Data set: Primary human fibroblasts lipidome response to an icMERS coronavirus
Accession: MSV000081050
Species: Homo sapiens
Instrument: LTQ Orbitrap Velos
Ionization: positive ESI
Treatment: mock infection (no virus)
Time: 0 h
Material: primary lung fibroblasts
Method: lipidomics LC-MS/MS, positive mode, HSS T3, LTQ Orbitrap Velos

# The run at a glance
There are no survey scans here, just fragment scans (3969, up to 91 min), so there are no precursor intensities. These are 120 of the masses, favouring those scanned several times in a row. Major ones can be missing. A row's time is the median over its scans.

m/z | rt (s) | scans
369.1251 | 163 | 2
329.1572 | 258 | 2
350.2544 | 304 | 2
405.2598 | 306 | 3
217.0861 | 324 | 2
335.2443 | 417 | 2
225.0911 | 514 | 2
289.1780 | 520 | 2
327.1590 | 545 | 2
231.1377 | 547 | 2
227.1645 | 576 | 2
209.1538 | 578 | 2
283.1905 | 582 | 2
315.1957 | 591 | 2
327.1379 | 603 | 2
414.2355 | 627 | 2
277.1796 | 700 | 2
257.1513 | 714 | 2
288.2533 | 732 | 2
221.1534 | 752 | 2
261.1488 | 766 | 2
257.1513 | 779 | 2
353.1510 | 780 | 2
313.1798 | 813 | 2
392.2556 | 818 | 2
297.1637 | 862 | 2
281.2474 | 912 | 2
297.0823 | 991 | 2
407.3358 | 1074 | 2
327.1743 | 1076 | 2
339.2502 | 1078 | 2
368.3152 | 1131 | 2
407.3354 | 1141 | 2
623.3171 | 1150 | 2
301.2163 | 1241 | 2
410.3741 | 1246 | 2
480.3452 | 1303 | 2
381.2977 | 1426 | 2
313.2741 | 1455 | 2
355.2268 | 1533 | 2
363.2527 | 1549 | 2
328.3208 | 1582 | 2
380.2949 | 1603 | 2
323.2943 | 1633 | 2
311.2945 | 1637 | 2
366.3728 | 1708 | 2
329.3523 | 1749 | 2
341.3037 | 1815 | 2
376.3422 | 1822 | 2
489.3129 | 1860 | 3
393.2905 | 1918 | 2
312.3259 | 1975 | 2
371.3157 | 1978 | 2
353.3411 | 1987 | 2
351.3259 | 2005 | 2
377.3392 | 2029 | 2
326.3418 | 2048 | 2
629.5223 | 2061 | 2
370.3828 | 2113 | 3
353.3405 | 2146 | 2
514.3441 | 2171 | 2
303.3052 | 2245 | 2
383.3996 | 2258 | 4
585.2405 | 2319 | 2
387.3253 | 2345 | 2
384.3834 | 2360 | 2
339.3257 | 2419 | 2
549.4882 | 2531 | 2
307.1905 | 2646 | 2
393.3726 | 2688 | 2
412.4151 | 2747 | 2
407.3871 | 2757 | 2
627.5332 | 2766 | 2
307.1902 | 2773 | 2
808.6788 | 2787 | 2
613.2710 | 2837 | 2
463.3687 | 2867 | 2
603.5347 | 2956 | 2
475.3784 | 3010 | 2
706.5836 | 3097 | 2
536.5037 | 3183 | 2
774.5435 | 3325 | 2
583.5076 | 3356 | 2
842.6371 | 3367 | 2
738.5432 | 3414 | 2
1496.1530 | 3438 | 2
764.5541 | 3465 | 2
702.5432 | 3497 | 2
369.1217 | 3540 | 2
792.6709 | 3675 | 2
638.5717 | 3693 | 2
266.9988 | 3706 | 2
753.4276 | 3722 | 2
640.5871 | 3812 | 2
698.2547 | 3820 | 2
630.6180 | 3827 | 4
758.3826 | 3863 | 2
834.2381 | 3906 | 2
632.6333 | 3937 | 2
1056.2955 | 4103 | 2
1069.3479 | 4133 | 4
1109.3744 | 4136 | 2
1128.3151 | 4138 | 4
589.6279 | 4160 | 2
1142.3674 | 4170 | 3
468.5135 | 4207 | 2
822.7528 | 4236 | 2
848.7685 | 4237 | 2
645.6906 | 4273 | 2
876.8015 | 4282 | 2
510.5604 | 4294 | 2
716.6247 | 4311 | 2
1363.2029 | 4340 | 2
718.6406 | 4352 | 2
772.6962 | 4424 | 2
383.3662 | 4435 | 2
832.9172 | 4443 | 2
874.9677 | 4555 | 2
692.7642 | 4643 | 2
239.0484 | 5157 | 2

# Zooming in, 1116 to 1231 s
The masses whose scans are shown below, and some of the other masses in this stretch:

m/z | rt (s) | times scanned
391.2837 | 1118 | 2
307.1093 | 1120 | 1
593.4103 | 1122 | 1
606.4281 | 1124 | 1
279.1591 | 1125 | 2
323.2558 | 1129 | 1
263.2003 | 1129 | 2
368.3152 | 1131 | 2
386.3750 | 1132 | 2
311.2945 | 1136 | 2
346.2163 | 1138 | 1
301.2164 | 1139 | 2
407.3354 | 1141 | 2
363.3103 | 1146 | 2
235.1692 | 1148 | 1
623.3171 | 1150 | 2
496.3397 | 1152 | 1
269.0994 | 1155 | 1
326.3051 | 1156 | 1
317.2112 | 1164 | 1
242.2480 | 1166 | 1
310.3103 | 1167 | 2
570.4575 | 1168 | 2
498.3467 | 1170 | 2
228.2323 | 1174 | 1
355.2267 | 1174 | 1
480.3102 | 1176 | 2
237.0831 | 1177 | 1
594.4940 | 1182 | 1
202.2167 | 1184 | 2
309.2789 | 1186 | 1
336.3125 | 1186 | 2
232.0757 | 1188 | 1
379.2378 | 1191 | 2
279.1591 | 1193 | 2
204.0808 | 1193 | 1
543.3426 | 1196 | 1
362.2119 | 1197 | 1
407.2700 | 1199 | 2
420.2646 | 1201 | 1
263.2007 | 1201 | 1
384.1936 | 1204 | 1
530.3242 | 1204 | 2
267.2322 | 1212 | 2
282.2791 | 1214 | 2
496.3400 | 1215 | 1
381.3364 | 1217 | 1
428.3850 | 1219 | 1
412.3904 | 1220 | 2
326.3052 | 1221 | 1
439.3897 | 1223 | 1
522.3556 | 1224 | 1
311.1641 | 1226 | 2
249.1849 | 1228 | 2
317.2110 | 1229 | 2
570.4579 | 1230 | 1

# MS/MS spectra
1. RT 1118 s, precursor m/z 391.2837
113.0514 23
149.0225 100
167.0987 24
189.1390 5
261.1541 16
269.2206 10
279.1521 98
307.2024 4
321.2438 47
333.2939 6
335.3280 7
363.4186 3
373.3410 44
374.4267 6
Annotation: Likely formula C24H38O4 ([M+H]+, ion C24H39O4+). Much of the strong signal is not assigned to this ion.

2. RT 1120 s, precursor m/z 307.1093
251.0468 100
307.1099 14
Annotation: Precursor loses C4H8 to 251.0468. Candidate ion formulas, none certain: C17H20ClO3+, score 0.16; C21H16NaO+, score 0.10. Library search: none.

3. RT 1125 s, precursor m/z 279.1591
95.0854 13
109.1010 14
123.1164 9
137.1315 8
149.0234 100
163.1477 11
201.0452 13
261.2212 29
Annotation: Likely formula C16H22O4 ([M+H]+, ion C16H23O4+). Estimated probability 0.98. Class: Benzene and substituted derivatives.
Peak formulas, by exact mass:
- 163.1477 C12H19+ (loss of C4H4O4)
- 149.0234 C8H5O3+ (loss of C8H18O)
- 137.1315 C10H17+ (loss of C6H6O4)
- 123.1164 C9H15+ (loss of C7H8O4)
- 109.1010 C8H13+ (loss of C8H10O4)
- 95.0854 C7H11+ (loss of C9H12O4)

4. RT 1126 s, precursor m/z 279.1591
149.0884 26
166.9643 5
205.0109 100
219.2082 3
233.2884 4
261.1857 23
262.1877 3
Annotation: The ion is C16H23O4+. This scan alone may not settle the call. Much of the strong signal is not assigned to this ion.

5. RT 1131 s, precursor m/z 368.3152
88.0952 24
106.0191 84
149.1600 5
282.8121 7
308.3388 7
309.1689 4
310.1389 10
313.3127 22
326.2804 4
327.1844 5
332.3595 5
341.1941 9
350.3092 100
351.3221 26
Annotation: Best ion formula, uncertain: C22H42NO3+. Much of the strong signal is not assigned to this ion.

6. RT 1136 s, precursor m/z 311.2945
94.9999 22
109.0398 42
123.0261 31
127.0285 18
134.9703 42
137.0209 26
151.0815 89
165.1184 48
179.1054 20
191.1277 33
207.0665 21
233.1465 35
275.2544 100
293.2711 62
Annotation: Best ion formula, uncertain: C20H39O2+. Much of the strong signal is not assigned to this ion.

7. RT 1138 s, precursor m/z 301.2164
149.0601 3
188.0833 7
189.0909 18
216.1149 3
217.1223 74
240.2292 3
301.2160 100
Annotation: The ion is C20H29O2+. Estimated probability 1.00.
Peak formulas, by exact mass:
- 301.2160 precursor
- 217.1223 C14H17O2+ (loss of C6H12)
- 189.0909 C12H13O2+ (loss of C8H16)
- 149.0601 C9H9O2+ (loss of C11H20)

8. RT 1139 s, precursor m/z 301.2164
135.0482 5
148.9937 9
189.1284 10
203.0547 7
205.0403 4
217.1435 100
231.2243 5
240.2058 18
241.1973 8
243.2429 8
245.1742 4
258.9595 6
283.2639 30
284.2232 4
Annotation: The ion is C20H29O2+. This scan alone may not settle the call. Much of the strong signal is not assigned to this ion.

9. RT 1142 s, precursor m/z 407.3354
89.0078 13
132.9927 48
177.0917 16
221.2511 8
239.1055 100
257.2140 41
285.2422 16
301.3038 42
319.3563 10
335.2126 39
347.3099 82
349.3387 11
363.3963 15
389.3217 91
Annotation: Best ion formula, uncertain: C22H47O6+. This scan alone may not settle the call. Much of the strong signal is not assigned to this ion.

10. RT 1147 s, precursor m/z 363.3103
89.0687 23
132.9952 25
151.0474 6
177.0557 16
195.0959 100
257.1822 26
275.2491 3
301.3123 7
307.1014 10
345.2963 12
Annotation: The ion is C20H43O5+. This scan alone may not settle the call. Much of the strong signal is not assigned to this ion.

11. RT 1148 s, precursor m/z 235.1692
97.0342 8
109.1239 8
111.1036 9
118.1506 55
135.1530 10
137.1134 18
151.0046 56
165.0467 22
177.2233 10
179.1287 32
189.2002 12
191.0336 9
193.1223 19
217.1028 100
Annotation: Best ion formula, uncertain: C15H23O2+. Much of the strong signal is not assigned to this ion.

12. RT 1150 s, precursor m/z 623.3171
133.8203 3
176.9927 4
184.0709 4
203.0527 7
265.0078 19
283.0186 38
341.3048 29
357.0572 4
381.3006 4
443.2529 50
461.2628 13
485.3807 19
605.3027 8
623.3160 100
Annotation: [M+Na]+ of LPI 18:0, C27H53O12P. Estimated probability 0.91.
Peak formulas, by exact mass:
- 623.3160 precursor
- 461.2628 C21H43NaO7P+ (loss of C6H10O5)
- 443.2529 C21H41NaO6P+ (loss of C6H12O6)
- 381.3006 C23H41O4+
- 357.0572 C11H18O11P+
- 341.3048 C21H41O3+
- 283.0186 C6H13NaO9P+
- 265.0078 C6H11NaO8P+
- 203.0527 C6H12NaO6+
- 176.9927 C3H7NaO5P+

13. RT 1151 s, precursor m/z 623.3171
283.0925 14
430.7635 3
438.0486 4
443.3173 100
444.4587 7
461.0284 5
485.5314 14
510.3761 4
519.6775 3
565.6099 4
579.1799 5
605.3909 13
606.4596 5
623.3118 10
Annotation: The ion is C27H53NaO12P+. This scan alone may not settle the call.

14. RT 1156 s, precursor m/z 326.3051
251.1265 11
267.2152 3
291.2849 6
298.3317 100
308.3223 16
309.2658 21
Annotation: Best ion formula, uncertain: C20H40NO2+. This scan alone may not settle the call. Much of the strong signal is not assigned to this ion.

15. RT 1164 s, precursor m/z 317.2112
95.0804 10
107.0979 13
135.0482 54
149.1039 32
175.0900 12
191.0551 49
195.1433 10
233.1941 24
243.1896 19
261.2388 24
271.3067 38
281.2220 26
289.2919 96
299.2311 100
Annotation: The ion is C20H29O3+. This scan alone may not settle the call. Much of the strong signal is not assigned to this ion.

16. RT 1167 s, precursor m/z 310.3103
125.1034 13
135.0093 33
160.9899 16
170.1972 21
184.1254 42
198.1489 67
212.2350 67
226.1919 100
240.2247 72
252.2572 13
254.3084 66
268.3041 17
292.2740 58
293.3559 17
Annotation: Best ion formula, uncertain: C20H40NO+. Much of the strong signal is not assigned to this ion.

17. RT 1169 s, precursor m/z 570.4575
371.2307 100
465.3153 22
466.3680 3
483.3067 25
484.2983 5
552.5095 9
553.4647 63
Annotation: Best ion formula, uncertain: C29H64NO9+. This scan alone may not settle the call. Much of the strong signal is not assigned to this ion.

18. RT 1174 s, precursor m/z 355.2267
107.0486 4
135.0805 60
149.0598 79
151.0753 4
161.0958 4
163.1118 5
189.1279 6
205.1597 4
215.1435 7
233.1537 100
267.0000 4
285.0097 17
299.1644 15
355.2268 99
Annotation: The ion is C23H31O3+. Estimated probability 0.99.
Peak formulas, by exact mass:
- 355.2268 precursor
- 299.1644 C19H23O3+ (loss of C4H8)
- 233.1537 C15H21O2+ (loss of C8H10O)
- 215.1435 C15H19O+ (loss of C8H12O2)
- 189.1279 C13H17O+ (loss of C10H14O2)
- 163.1118 C11H15O+ (loss of C12H16O2)
- 151.0753 C9H11O2+
- 149.0598 C9H9O2+
- 135.0805 C9H11O+
- 107.0486 C7H7O+

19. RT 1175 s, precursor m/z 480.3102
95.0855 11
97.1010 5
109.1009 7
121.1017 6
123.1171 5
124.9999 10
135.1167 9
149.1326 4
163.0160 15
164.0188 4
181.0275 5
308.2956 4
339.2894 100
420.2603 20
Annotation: Lipid: LPE 18:1 (C23H46NO7P, [M+H]+).
Peak formulas, by exact mass:
- 339.2894 C21H39O3+ (loss of C2H8NO4P)
- 308.2956 C20H38NO+ (loss of C3H9O6P)
- 163.0160 C5H8O4P+
- 149.1326 C11H17+
- 135.1167 C10H15+
- 123.1171 C9H15+
- 121.1017 C9H13+
- 109.1009 C8H13+
- 97.1010 C7H13+
- 95.0855 C7H11+

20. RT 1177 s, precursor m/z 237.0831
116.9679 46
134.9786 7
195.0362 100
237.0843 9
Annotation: Reads as inorganic or metal-containing ion. Estimated probability 0.93.

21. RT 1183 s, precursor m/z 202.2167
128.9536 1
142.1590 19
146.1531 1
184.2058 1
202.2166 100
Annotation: Likely formula C12H27NO ([M+H]+, ion C12H28NO+). Estimated probability 0.87.
Peak formulas, by exact mass:
- 202.2166 precursor
- 184.2058 C12H26N+ (loss of H2O)
- 142.1590 C9H20N+ (loss of C3H8O)

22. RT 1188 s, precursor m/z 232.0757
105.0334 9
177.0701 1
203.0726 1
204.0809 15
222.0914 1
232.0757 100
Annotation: The ion is C16H10NO+. Estimated probability 1.00. Class: Benzene and substituted derivatives.
Peak formulas, by exact mass:
- 232.0757 precursor
- 204.0809 C15H10N+ (loss of CO)
- 105.0334 C7H5O+ (loss of C9H5N)

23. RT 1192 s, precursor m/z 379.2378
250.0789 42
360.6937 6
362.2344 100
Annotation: Best ion formula, uncertain: C24H31N2O2+. Estimated probability 0.76.
Peak formulas, by exact mass:
- 362.2344 C24H30N2O+•

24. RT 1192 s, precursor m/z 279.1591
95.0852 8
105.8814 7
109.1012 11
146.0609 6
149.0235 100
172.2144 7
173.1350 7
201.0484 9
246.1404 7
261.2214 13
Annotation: Likely formula C16H22O4 ([M+H]+, ion C16H23O4+). Estimated probability 0.98. Class: Benzene and substituted derivatives.
Peak formulas, by exact mass:
- 149.0235 C8H5O3+ (loss of C8H18O)
- 109.1012 C8H13+ (loss of C8H10O4)
- 95.0852 C7H11+ (loss of C9H12O4)
Possible structures for C16H22O4 [M+H]+ (probability):
- Dibutyl phthalate, CCCCOC(=O)c1ccccc1C(=O)OCCCC, p=35%
- Octyl hydrogen phthalate, CCCCCCCCOC(=O)c1ccccc1C(=O)O, p=4%
- Diisobutyl phthalate, CC(C)COC(=O)c1ccccc1C(=O)OCC(C)C, p=3%
- not listed, p=58%

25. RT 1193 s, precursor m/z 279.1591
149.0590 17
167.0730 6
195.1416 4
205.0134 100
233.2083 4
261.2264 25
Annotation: The ion is C16H23O4+. This scan alone may not settle the call. Much of the strong signal is not assigned to this ion.

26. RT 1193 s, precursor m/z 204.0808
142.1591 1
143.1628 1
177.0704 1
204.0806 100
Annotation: Best ion formula, uncertain: C15H10N+. This scan alone may not settle the call.

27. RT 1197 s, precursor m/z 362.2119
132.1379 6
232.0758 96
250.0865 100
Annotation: [M+H]+ of C24H27NO2; best candidate, uncertain: Octocrylene, CCCCC(CC)COC(=O)C(C#N)=C(c1ccccc1)c1ccccc1. Estimated probability 0.65. Class: Benzene and substituted derivatives.
Peak formulas, by exact mass:
- 250.0865 C16H12NO2+ (loss of C8H16)
- 232.0758 C16H10NO+ (loss of C8H18O)
- 132.1379 C7H18NO+
Possible structures for C24H27NO2 [M+H]+ (probability):
- Octocrylene, CCCCC(CC)COC(=O)C(C#N)=C(c1ccccc1)c1ccccc1, p=65%
- octyl 2-cyano-3,3-diphenylprop-2-enoate, CCCCCCCCOC(=O)C(C#N)=C(c1ccccc1)c1ccccc1, p=6%
- octan-2-yl 2-cyano-3,3-diphenylprop-2-enoate, CCCCCCC(C)OC(=O)C(C#N)=C(c1ccccc1)c1ccccc1, p=3%
- not listed, p=26%

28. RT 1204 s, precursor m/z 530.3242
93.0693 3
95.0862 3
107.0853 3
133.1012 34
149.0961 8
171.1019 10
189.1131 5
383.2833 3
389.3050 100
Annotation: Fragments are those of a lysophosphatidylethanolamine. Mass fits LPE 22:4, C27H48NO7P, as [M+H]+.
Peak formulas, by exact mass:
- 389.3050 C25H41O3+ (loss of C2H8NO4P)
- 171.1019 C9H15O3+
- 149.0961 C10H13O+
- 133.1012 C10H13+

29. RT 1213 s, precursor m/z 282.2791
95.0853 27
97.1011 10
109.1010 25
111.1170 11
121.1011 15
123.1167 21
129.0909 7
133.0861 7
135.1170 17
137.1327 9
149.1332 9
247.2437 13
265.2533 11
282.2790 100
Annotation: The ion is C18H36NO+. Estimated probability 1.00.
Peak formulas, by exact mass:
- 282.2790 precursor
- 265.2533 C18H33O+ (loss of NH3)
- 149.1332 C11H17+
- 137.1327 C10H17+ (loss of C8H19NO)
- 135.1170 C10H15+
- 123.1167 C9H15+ (loss of C9H21NO)
- 121.1011 C9H13+
- 111.1170 C8H15+ (loss of C10H21NO)
- 109.1010 C8H13+ (loss of C10H23NO)
- 97.1011 C7H13+ (loss of C11H23NO)
- 95.0853 C7H11+ (loss of C11H25NO)

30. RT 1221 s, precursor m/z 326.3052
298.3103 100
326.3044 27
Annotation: The ion is C20H40NO2+. Estimated probability 1.00.
Peak formulas, by exact mass:
- 326.3044 precursor
- 298.3103 C19H40NO+ (loss of CO)

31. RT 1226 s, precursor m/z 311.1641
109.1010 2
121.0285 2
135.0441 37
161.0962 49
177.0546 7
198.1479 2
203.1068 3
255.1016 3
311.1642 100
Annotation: [M+H]+ of Avobenzone (C20H22O3); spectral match. COc1ccc(C(=O)CC(=O)c2ccc(C(C)(C)C)cc2)cc1. Class: Linear 1,3-diarylpropanoids.
Peak formulas, by exact mass:
- 311.1642 precursor
- 255.1016 C16H15O3+ from *c1ccc(C(=O)CC(=O)c2ccc(OC)cc2)cc1
- 203.1068 C13H15O2+ from *C(=O)CC(=O)c1ccc(C(C)(C)C)cc1
- 177.0546 C10H9O3+ from *C(=O)CC(=O)c1ccc(OC)cc1
- 161.0962 C11H13O+ from *C(=O)c1ccc(C(C)(C)C)cc1
- 135.0441 C8H7O2+ methylenedioxybenzyl or methoxybenzoyl
- 109.1010 C8H13+

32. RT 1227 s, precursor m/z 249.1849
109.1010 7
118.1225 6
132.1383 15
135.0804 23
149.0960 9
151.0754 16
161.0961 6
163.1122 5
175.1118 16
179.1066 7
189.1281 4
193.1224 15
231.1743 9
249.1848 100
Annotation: Likely formula C16H24O2 ([M+H]+, ion C16H25O2+). Estimated probability 0.95.
Peak formulas, by exact mass:
- 249.1848 precursor
- 231.1743 C16H23O+ (loss of H2O)
- 193.1224 C12H17O2+ (loss of C4H8)
- 189.1281 C13H17O+ (loss of C3H8O)
- 179.1066 C11H15O2+ (loss of C5H10)
- 175.1118 C12H15O+ (loss of C4H10O)
- 163.1122 C11H15O+ (loss of C5H10O)
- 161.0961 C11H13O+ (loss of C5H12O)
- 151.0754 C9H11O2+ (loss of C7H14)
- 149.0960 C10H13O+ (loss of C6H12O)
- 135.0804 C9H11O+ (loss of C7H14O)
- 109.1010 C8H13+ (loss of C8H12O2)

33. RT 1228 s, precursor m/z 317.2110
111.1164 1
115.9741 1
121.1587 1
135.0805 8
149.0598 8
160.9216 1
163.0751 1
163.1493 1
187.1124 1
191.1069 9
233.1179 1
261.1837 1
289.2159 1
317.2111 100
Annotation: The ion is C20H29O3+. Estimated probability 0.99.
Peak formulas, by exact mass:
- 317.2111 precursor
- 289.2159 C19H29O2+ (loss of CO)
- 261.1837 C17H25O2+ (loss of C3H4O)
- 233.1179 C14H17O3+ (loss of C6H12)
- 191.1069 C12H15O2+ (loss of C8H14O)
- 187.1124 C13H15O+ (loss of C7H14O2)
- 163.0751 C10H11O2+ (loss of C10H18O)
- 149.0598 C9H9O2+ (loss of C11H20O)
- 135.0805 C9H11O+ (loss of C11H18O2)
- 111.1164 C8H15+

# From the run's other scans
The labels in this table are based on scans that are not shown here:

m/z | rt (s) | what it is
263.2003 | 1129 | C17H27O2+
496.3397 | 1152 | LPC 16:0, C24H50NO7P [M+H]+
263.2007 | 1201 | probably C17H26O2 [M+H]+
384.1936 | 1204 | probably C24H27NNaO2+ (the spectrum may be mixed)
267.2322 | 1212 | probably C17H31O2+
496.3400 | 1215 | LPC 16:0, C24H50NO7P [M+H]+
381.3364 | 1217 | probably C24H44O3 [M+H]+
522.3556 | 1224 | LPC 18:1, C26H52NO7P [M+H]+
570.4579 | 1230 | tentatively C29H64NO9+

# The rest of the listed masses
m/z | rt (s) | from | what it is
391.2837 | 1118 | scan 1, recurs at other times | probably C24H38O4 [M+H]+ (the spectrum may be mixed) (perhaps background, or a peak's tail)
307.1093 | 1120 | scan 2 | no label
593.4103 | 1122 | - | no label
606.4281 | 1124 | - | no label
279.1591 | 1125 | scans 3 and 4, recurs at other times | probably C16H22O4 [M+H]+ (perhaps background, or a peak's tail)
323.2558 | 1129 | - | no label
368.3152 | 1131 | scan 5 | tentatively C22H42NO3+ (the spectrum may be mixed)
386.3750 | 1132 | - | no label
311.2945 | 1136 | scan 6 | tentatively C20H39O2+ (the spectrum may be mixed)
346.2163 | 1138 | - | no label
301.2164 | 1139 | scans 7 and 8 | C20H29O2+
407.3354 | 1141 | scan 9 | tentatively C22H47O6+ (the spectrum may be mixed)
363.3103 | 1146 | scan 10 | probably C20H43O5+ (the spectrum may be mixed)
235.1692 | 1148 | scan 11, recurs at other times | tentatively C15H23O2+ (the spectrum may be mixed) (perhaps background, or a peak's tail)
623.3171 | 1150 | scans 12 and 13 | LPI 18:0, C27H53O12P [M+Na]+
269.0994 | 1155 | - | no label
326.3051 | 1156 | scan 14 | tentatively C20H40NO2+ (the spectrum may be mixed)
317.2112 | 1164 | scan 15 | probably C20H29O3+ (the spectrum may be mixed)
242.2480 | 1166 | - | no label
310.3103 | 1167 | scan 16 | tentatively C20H40NO+ (the spectrum may be mixed)
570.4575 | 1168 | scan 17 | tentatively C29H64NO9+ (the spectrum may be mixed)
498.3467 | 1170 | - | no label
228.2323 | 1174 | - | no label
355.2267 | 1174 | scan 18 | C23H31O3+
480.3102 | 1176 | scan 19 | LPE 18:1, C23H46NO7P [M+H]+
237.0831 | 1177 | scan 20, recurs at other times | probably an inorganic or metal-containing ion (perhaps background, or a peak's tail)
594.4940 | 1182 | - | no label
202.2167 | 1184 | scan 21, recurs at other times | probably C12H27NO [M+H]+ (perhaps background, or a peak's tail)
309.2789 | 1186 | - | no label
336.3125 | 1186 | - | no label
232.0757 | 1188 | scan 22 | C16H10NO+
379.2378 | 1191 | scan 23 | tentatively C24H31N2O2+
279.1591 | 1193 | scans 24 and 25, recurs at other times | probably C16H22O4 [M+H]+ (perhaps background, or a peak's tail)
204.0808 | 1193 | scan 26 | tentatively C15H10N+
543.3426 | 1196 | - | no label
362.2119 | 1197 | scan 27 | tentatively Octocrylene, C24H27NO2 [M+H]+, usually a lab contaminant
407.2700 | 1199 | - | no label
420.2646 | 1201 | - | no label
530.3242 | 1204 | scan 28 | LPE 22:4, C27H48NO7P [M+H]+
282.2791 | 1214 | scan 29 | C18H36NO+
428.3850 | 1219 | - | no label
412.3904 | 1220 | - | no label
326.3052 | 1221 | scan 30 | C20H40NO2+
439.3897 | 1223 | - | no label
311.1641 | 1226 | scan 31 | putatively Avobenzone, C20H22O3 [M+H]+
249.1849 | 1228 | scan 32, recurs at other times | probably C16H24O2 [M+H]+ (perhaps background, or a peak's tail)
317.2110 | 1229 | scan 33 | C20H29O3+